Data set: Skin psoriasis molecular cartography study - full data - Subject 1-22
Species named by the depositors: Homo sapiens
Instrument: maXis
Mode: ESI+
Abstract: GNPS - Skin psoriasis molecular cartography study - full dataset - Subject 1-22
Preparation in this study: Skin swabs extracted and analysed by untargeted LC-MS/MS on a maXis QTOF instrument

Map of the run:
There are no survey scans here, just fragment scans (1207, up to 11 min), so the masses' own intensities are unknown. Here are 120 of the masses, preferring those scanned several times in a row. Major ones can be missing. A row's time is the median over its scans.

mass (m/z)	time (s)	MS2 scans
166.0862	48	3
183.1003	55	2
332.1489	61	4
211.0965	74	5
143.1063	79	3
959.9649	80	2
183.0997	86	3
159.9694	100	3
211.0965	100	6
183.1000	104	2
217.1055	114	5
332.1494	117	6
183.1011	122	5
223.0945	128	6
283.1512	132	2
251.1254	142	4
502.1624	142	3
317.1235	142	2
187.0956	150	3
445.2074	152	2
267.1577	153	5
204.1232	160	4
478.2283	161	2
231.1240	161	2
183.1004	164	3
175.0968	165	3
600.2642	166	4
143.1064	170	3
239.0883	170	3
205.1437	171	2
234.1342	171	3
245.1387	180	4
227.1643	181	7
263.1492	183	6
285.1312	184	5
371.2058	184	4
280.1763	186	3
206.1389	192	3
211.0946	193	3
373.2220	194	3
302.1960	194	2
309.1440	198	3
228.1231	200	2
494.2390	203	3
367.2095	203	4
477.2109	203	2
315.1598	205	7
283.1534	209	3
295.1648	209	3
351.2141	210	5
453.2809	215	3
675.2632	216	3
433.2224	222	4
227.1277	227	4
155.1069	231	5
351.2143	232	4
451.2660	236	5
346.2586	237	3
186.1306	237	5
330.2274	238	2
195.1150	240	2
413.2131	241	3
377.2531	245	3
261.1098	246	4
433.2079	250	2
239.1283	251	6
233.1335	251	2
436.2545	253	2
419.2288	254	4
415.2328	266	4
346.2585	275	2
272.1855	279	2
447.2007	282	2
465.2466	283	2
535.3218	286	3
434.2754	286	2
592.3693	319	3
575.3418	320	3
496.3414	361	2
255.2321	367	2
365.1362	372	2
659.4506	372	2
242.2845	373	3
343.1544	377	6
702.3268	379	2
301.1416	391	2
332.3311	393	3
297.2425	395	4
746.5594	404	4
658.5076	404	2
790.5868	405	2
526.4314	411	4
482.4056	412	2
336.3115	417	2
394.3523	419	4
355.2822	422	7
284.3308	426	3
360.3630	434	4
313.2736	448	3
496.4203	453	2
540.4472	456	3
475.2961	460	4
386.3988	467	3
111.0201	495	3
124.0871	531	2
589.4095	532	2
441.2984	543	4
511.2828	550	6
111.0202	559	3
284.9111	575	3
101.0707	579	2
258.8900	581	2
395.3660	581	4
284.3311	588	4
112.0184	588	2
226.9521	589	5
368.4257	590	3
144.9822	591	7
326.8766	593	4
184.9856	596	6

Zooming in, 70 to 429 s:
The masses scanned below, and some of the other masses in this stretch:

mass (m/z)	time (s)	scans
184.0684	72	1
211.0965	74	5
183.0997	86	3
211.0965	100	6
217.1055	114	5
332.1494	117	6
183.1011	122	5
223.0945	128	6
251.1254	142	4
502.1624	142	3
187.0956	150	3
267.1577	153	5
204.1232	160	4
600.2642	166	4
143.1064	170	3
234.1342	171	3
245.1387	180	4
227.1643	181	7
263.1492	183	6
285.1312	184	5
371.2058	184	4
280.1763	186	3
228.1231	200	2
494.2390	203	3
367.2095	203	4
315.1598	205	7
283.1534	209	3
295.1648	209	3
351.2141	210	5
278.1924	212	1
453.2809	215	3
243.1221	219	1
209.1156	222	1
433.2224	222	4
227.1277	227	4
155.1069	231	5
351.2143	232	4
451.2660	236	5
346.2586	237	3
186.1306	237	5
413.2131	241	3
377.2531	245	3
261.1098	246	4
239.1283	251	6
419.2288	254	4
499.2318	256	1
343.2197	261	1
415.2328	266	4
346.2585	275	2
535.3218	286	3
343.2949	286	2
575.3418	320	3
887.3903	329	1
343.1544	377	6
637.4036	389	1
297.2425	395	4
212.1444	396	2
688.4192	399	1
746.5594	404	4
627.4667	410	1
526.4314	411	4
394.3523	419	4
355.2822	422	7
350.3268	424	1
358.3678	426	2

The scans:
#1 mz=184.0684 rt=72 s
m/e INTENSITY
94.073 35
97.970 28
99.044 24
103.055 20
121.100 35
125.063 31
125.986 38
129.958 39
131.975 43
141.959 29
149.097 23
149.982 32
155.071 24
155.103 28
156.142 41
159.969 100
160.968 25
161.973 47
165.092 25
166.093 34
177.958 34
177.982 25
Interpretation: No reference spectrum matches. No confident formula.

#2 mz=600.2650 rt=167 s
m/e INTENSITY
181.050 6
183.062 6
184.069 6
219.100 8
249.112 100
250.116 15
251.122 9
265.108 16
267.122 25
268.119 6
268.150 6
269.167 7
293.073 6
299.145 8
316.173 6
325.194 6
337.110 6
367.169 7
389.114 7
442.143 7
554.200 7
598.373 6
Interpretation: Lyoniresinol 9'-glucoside, COc1cc(C2c3c(cc(OC)c(O)c3OC)CC(CO)C2COC2OC(CO)C(O)C(O)C2O)cc(OC)c1O or a close isomer (C28H38O13, [M+NH4]+). (p = 0.96).
Candidates for C28H38O13 [M+NH4]+, with the chance of each: 0.45 Lyoniresinol 9'-glucoside, COc1cc(C2c3c(cc(OC)c(O)c3OC)CC(CO)C2COC2OC(CO)C(O)C(O)C2O)cc(OC)c1O; 0.08 Lyoniresinol 9-glucoside, COc1cc(C2c3c(cc(OC)c(O)c3OC)CC(COC3OC(CO)C(O)C(O)C3O)C2CO)cc(OC)c1O; 0.47 other
Peak assignments: m/z 337.110 C13H21O10+; m/z 325.194 C25H25+; m/z 316.173 C15H26NO6+; m/z 299.145 C22H19O+; m/z 293.073 C7H17O12+; m/z 268.119 C13H18NO5+; m/z 267.122 C14H19O5+; m/z 265.108 C14H17O5+; m/z 249.112 C14H17O4+; m/z 219.100 C13H15O3+; m/z 181.050 C9H9O4+

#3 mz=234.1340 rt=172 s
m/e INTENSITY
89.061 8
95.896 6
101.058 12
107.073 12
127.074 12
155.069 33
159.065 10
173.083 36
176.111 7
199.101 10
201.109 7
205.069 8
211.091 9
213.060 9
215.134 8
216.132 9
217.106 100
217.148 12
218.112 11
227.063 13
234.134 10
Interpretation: Composition C10H20NO5+; not identified further. (p = 0.92).
Peak assignments: m/z 234.134 C10H20NO5+ (precursor); m/z 217.106 C10H17O5+; m/z 159.065 C7H11O4+; m/z 155.069 C8H11O3+; m/z 107.073 C7H9N+•; m/z 101.058 C5H9O2+; m/z 89.061 C4H9O2+

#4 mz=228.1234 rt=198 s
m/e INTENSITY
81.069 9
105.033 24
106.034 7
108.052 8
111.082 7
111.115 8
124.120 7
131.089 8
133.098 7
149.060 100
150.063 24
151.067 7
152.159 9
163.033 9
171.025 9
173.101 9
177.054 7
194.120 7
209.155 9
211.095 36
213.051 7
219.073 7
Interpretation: Composition C11H18NO4+; not identified further. (p = 0.96).
Peak assignments: m/z 149.060 C9H9O2+; m/z 105.033 C7H5O+; m/z 81.069 C6H9+

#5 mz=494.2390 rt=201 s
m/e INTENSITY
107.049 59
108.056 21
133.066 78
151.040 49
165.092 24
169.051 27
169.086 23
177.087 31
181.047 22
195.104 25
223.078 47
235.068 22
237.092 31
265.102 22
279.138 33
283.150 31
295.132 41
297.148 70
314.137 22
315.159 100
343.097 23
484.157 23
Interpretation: Composition C25H36NO9+; not identified further. (p = 0.95).
Peak assignments: m/z 315.159 C19H23O4+; m/z 314.137 C18H20NO4+; m/z 297.148 C19H21O3+; m/z 265.102 C21H13+; m/z 237.092 C16H13O2+; m/z 195.104 C14H13N+•; m/z 169.086 C9H13O3+; m/z 169.051 C11H7NO+•; m/z 165.092 C10H13O2+; m/z 151.040 C8H7O3+; m/z 108.056 C7H8O+•; m/z 107.049 C7H7O+

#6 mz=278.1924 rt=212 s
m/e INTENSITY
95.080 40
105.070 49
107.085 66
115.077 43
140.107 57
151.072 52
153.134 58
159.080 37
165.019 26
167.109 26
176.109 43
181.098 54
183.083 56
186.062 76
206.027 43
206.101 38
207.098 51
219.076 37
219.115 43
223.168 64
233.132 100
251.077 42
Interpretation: Best ion formula, uncertain: C20H24N+. This scan alone may not settle the call. Some main peaks are unassigned, so the spectrum may be mixed.

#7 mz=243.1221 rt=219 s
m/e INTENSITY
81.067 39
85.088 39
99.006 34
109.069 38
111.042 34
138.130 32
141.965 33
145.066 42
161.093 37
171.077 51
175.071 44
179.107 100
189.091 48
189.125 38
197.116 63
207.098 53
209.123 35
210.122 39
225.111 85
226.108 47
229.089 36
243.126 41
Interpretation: Ion C12H19O5+, likely [M+H]+ of C12H18O5; structure open.

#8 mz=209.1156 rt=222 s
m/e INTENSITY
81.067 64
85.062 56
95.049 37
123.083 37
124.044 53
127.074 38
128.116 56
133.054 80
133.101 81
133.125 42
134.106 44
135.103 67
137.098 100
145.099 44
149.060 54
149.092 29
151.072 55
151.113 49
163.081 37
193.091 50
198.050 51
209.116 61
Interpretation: Best ion formula, uncertain: C10H18NaO3+. Another ion of the same compound would help confirm this.

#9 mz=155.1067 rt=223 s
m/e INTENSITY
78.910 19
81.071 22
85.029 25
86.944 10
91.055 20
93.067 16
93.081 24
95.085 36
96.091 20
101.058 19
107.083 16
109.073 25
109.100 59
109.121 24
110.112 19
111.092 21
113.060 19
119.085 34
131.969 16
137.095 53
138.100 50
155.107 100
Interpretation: Composition C9H15O2+; not identified further. (p = 1.00).
Candidates for C9H14O2 [M+H]+, with the chance of each: 0.29 Octahydrocoumarin, trans-(-)-, O=C1CCC2CCCCC2O1; 0.06 3a-methyl-3,4,5,6,7,7a-hexahydro-1-benzofuran-2-one, CC12CCCCC1OC(=O)C2; 0.03 5-[(2S)-pent-4-en-2-yl]oxolan-2-one, C=CCC(C)C1CCC(=O)O1; 0.03 Godecke, O=C1CC2(CCCCC2)CO1; 0.59 other
Peak assignments: m/z 155.107 C9H15O2+ (precursor); m/z 137.095 C9H13O+; m/z 119.085 C9H11+; m/z 113.060 C6H9O2+; m/z 109.100 C8H13+; m/z 101.058 C5H9O2+; m/z 95.085 C7H11+; m/z 91.055 C7H7+; m/z 85.029 C4H5O2+; m/z 81.071 C6H9+

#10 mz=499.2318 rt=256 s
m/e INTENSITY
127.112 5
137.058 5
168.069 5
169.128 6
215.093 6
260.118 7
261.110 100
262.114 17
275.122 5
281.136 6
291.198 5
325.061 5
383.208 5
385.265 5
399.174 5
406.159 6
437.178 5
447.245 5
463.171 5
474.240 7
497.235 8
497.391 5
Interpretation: Best ion formula, uncertain: C26H36NaO8+. This scan alone may not settle the call. (p = 0.74).
Peak assignments: m/z 383.208 C20H31O7+; m/z 261.110 C13H18NaO4+; m/z 215.093 C10H15O5+; m/z 137.058 C6H10NaO2+; m/z 127.112 C8H15O+

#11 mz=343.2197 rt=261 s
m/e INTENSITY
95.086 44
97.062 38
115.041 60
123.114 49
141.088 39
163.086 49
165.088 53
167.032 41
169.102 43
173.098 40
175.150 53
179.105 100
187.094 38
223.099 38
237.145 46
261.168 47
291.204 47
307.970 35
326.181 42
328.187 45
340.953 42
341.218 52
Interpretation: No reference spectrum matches. No confident formula. Fragments with one fitting formula: 169.102 C13H13+, 95.086 C7H11+.

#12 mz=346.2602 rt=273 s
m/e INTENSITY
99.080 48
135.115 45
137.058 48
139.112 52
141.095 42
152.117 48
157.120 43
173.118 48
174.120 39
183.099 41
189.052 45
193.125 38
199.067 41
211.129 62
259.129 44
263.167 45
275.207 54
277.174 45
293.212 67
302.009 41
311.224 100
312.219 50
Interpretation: Best ion formula, uncertain: C18H36NO5+. This scan alone may not settle the call. Some main peaks are unassigned, so the spectrum may be mixed.

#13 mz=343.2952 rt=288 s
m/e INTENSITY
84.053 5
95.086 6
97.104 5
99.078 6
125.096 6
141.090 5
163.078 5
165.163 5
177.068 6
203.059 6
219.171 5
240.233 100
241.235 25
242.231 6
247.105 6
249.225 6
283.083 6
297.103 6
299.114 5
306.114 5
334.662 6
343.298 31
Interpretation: Composition C19H39N2O3+; not identified further. (p = 0.98). Likely class: Carboxylic acids and derivatives.
Peak assignments: m/z 343.298 C19H39N2O3+ (precursor); m/z 240.233 C15H30NO+; m/z 219.171 C10H23N2O3+; m/z 165.163 C12H21+; m/z 141.090 C8H13O2+; m/z 125.096 C8H13O+; m/z 95.086 C7H11+

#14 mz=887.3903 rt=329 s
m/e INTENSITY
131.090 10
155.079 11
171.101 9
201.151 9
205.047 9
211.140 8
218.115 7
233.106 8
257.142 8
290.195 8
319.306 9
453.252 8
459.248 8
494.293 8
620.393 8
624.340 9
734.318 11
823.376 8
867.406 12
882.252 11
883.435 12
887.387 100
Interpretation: Best ion formula, uncertain: C40H64NaO20+. Another ion of the same compound would help confirm this.

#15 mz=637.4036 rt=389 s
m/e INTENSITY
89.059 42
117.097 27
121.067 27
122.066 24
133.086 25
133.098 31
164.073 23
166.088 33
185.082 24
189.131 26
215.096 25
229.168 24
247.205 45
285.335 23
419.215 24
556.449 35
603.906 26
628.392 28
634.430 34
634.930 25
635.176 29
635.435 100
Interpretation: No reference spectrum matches. No confident formula. Fragments with one fitting formula: 89.059 C4H9O2+.

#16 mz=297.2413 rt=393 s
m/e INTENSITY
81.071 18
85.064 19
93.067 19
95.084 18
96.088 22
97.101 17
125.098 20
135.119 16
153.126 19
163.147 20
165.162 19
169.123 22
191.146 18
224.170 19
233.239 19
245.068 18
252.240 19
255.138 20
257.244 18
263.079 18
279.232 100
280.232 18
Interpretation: Composition C18H33O3+; not identified further. Some main peaks are unassigned, so the spectrum may be mixed.

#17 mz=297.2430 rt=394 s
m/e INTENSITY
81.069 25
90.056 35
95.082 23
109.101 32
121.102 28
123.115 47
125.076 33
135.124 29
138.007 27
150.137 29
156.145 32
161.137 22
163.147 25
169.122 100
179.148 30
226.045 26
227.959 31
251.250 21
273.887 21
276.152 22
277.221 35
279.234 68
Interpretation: Composition C18H33O3+; not identified further. Some main peaks are unassigned, so the spectrum may be mixed.

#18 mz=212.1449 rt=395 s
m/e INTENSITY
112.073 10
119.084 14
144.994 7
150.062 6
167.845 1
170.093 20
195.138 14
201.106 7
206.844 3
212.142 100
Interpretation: Best ion formula, uncertain: C15H18N+. This scan alone may not settle the call.

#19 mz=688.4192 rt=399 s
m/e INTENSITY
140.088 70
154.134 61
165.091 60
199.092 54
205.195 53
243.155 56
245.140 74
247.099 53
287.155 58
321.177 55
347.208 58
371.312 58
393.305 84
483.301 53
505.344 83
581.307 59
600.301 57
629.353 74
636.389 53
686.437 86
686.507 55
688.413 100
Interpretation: Best ion formula, uncertain: C33H64NNaO10P+. Another ion of the same compound would help confirm this. (p = 0.51).
Peak assignments: m/z 688.413 C33H64NNaO10P+ (precursor); m/z 347.208 C17H31O7+; m/z 247.099 C17H13NO+•; m/z 243.155 C11H24NaO4+; m/z 205.195 C15H25+; m/z 165.091 C10H13O2+

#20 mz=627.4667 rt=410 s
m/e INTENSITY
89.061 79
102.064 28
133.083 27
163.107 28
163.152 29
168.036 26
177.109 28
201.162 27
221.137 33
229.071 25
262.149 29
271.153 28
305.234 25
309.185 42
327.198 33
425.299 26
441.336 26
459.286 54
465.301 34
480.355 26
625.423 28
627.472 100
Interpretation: Best ion formula, uncertain: C32H67O11+. This scan alone may not settle the call.

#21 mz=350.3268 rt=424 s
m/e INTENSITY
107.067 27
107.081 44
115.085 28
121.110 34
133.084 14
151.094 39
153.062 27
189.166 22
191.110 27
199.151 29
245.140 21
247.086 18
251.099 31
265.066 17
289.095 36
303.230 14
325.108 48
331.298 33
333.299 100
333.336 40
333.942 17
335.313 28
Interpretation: Likely 2-[2-(2-tridecoxyethoxy)ethoxy]ethanol, CCCCCCCCCCCCCOCCOCCOCCO or a close isomer (C19H40O4, [M+NH4]+). Some main peaks are unassigned, so the spectrum may be mixed.

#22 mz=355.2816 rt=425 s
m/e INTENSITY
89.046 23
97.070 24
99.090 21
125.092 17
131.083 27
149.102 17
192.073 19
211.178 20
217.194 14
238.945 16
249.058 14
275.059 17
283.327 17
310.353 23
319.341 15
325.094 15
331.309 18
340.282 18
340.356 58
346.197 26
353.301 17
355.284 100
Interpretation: Elutes with scan 21, and together they fit one molecule, C19H40O4, as [M+NH4]+ there and [M+Na]+ here. Going by this scan only: Best ion formula, uncertain: C21H39O4+. This scan alone may not settle the call. Some main peaks are unassigned, so the spectrum may be mixed.

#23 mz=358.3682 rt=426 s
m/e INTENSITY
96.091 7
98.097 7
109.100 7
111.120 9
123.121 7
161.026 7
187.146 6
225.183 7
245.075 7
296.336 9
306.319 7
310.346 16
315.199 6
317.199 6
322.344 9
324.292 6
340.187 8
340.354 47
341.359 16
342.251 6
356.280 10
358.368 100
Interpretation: Composition C22H48NO2+; not identified further.

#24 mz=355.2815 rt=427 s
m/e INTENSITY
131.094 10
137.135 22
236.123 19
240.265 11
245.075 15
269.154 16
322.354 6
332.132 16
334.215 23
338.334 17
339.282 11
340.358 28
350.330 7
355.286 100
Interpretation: Elutes with scan 21, and together they fit one molecule, C19H40O4, as [M+NH4]+ there and [M+Na]+ here. Without that clue: Best ion formula, uncertain: C21H39O4+. This scan alone may not settle the call. Some main peaks are unassigned, so the spectrum may be mixed.

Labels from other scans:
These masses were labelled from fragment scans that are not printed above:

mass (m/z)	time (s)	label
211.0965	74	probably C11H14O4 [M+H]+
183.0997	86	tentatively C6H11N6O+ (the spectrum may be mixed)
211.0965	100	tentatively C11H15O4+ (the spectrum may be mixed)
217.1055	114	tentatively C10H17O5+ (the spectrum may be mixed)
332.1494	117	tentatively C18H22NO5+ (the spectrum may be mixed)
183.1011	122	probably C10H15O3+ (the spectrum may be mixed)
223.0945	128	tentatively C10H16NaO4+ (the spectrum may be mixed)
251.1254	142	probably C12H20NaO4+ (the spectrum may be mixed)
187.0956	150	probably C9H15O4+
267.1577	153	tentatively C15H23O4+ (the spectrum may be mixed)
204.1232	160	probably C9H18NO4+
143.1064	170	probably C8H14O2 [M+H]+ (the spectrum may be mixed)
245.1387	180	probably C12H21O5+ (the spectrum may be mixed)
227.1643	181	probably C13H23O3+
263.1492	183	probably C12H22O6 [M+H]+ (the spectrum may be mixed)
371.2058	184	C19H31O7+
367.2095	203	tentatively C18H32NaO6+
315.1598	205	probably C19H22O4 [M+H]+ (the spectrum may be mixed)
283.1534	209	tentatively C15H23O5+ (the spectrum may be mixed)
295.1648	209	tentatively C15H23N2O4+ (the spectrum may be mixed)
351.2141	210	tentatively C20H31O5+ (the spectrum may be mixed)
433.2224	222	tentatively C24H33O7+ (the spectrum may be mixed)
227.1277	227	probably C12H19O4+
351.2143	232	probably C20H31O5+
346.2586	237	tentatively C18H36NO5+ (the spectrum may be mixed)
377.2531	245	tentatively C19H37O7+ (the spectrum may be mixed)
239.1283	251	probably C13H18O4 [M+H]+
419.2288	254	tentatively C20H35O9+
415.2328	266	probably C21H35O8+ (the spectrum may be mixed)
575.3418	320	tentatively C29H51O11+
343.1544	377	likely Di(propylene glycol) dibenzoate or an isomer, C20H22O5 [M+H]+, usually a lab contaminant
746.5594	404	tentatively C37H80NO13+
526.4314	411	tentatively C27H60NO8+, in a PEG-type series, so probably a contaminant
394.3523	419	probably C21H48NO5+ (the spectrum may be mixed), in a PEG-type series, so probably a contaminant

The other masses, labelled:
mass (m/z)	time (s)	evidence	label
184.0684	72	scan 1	unlabelled
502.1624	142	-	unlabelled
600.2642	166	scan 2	Lyoniresinol 9'-glucoside or an isomer, C28H38O13 [M+NH4]+
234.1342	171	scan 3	C10H20NO5+
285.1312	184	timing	probably [M+Na]+ of the molecule that gives 263.1492 (C12H22O6)
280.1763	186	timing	probably [M+NH4]+ of the molecule that gives 263.1492 (C12H22O6)
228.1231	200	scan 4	C11H18NO4+
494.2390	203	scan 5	C25H36NO9+
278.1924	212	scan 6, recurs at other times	tentatively C20H24N+ (the spectrum may be mixed) (perhaps background, or a peak's tail)
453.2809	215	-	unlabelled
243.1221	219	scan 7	probably C12H18O5 [M+H]+
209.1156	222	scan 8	tentatively C10H18NaO3+
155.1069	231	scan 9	C9H15O2+
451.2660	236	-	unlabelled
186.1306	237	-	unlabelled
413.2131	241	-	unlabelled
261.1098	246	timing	probably [M+Na]+ of the molecule that gives 239.1283 (C13H18O4)
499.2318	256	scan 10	tentatively C26H36NaO8+
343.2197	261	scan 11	unlabelled
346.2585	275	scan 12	tentatively C18H36NO5+ (the spectrum may be mixed)
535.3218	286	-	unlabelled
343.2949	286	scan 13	C19H39N2O3+
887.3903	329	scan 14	tentatively C40H64NaO20+
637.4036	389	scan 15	unlabelled
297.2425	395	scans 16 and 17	probably C18H33O3+ (the spectrum may be mixed)
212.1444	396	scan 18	tentatively C15H18N+
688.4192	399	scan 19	tentatively C33H64NNaO10P+
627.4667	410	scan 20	tentatively C32H67O11+
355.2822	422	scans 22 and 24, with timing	tentatively C21H39O4+ (the spectrum may be mixed), though it may just be [M+Na]+ of the molecule that gives 350.3268 (likely 2-[2-(2-tridecoxyethoxy)ethoxy]ethanol or an isomer), usually a lab contaminant
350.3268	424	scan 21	likely 2-[2-(2-tridecoxyethoxy)ethoxy]ethanol or an isomer, C19H40O4 [M+NH4]+ (the spectrum may be mixed), usually a lab contaminant
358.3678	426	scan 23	probably C22H48NO2+

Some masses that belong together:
- At 183 s, 3 masses probably come from one molecule, C12H22O6: 263.1492 [M+H]+, 285.1312 [M+Na]+ and 280.1763 [M+NH4]+.
- At 251 s, 2 masses probably come from one molecule, C13H18O4: 239.1283 [M+H]+ and 261.1098 [M+Na]+.